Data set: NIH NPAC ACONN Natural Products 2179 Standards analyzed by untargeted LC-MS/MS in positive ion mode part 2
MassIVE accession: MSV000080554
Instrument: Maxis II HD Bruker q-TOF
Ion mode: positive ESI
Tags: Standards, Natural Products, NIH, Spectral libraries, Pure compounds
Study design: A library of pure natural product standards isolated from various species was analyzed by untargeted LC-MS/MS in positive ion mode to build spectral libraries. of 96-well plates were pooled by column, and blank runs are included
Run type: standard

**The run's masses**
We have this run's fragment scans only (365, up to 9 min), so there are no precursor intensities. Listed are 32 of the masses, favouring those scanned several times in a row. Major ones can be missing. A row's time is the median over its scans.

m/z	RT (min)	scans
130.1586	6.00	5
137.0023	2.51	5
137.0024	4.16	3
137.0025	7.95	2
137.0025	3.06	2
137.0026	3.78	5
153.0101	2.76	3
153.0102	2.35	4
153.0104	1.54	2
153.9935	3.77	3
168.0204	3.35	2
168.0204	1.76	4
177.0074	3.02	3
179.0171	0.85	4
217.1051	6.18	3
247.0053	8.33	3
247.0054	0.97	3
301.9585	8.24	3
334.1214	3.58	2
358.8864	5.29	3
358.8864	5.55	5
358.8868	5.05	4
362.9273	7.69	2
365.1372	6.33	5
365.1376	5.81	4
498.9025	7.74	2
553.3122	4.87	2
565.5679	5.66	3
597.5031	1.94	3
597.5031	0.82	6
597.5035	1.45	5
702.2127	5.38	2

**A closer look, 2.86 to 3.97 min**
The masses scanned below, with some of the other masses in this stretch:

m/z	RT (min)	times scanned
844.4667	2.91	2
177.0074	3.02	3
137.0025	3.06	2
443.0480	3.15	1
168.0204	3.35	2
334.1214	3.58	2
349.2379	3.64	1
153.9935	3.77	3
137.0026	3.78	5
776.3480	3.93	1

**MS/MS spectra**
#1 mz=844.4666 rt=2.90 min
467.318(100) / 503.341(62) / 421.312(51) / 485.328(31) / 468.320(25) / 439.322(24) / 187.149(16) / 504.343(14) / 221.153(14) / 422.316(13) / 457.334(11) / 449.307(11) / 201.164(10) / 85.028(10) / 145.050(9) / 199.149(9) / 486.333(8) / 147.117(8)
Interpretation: C42H70NO16+; most likely C42H66O16 as [M+NH4]+. No structure assigned.
Chance of each structure for C42H66O16 [M+NH4]+:
  0.23 CC1CCC2(C(=O)OC3OC(COC4OC(CO)C(O)C(O)C4O)C(O)C(O)C3O)CCC3(C)C(=CCC4C5(C)CCC(O)C(C)(C(=O)O)C5CCC43C)C2C1(C)O
  0.04 CC1(C)CCC2(C(=O)OC3OC(CO)C(O)C(O)C3O)CCC3(C)C(=CCC4C5(C)CC(O)C(OC6OC(CO)C(O)C(O)C6O)C(C)(C=O)C5CCC43C)C2C1O (in silico)
  0.73 something else

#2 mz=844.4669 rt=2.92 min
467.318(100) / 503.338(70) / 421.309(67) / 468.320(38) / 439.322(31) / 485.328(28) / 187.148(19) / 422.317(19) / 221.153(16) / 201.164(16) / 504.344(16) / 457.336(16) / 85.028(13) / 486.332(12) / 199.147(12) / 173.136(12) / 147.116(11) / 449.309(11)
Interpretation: Ion formula C42H70NO16+; adduct and structure open. Likely class: Prenol lipids.

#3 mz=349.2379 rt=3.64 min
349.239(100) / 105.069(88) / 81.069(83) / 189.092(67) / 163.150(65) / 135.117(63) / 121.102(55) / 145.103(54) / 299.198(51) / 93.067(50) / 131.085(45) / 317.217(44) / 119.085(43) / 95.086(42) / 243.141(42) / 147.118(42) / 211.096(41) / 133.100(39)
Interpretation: Ion formula C21H33O4+; adduct and structure open.

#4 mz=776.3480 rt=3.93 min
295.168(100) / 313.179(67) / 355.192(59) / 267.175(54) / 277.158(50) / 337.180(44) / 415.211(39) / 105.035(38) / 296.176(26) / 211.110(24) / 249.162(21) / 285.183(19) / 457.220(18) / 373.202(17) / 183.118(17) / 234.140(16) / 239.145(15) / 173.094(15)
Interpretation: C39H54NO15+; most likely C39H50O15 as [M+NH4]+. No structure assigned.

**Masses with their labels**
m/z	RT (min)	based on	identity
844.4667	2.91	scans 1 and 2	probably C42H66O16 [M+NH4]+
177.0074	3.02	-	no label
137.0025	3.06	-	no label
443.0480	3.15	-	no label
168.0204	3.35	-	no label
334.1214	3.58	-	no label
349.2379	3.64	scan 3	C21H33O4+
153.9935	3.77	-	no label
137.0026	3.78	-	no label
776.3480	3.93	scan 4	probably C39H50O15 [M+NH4]+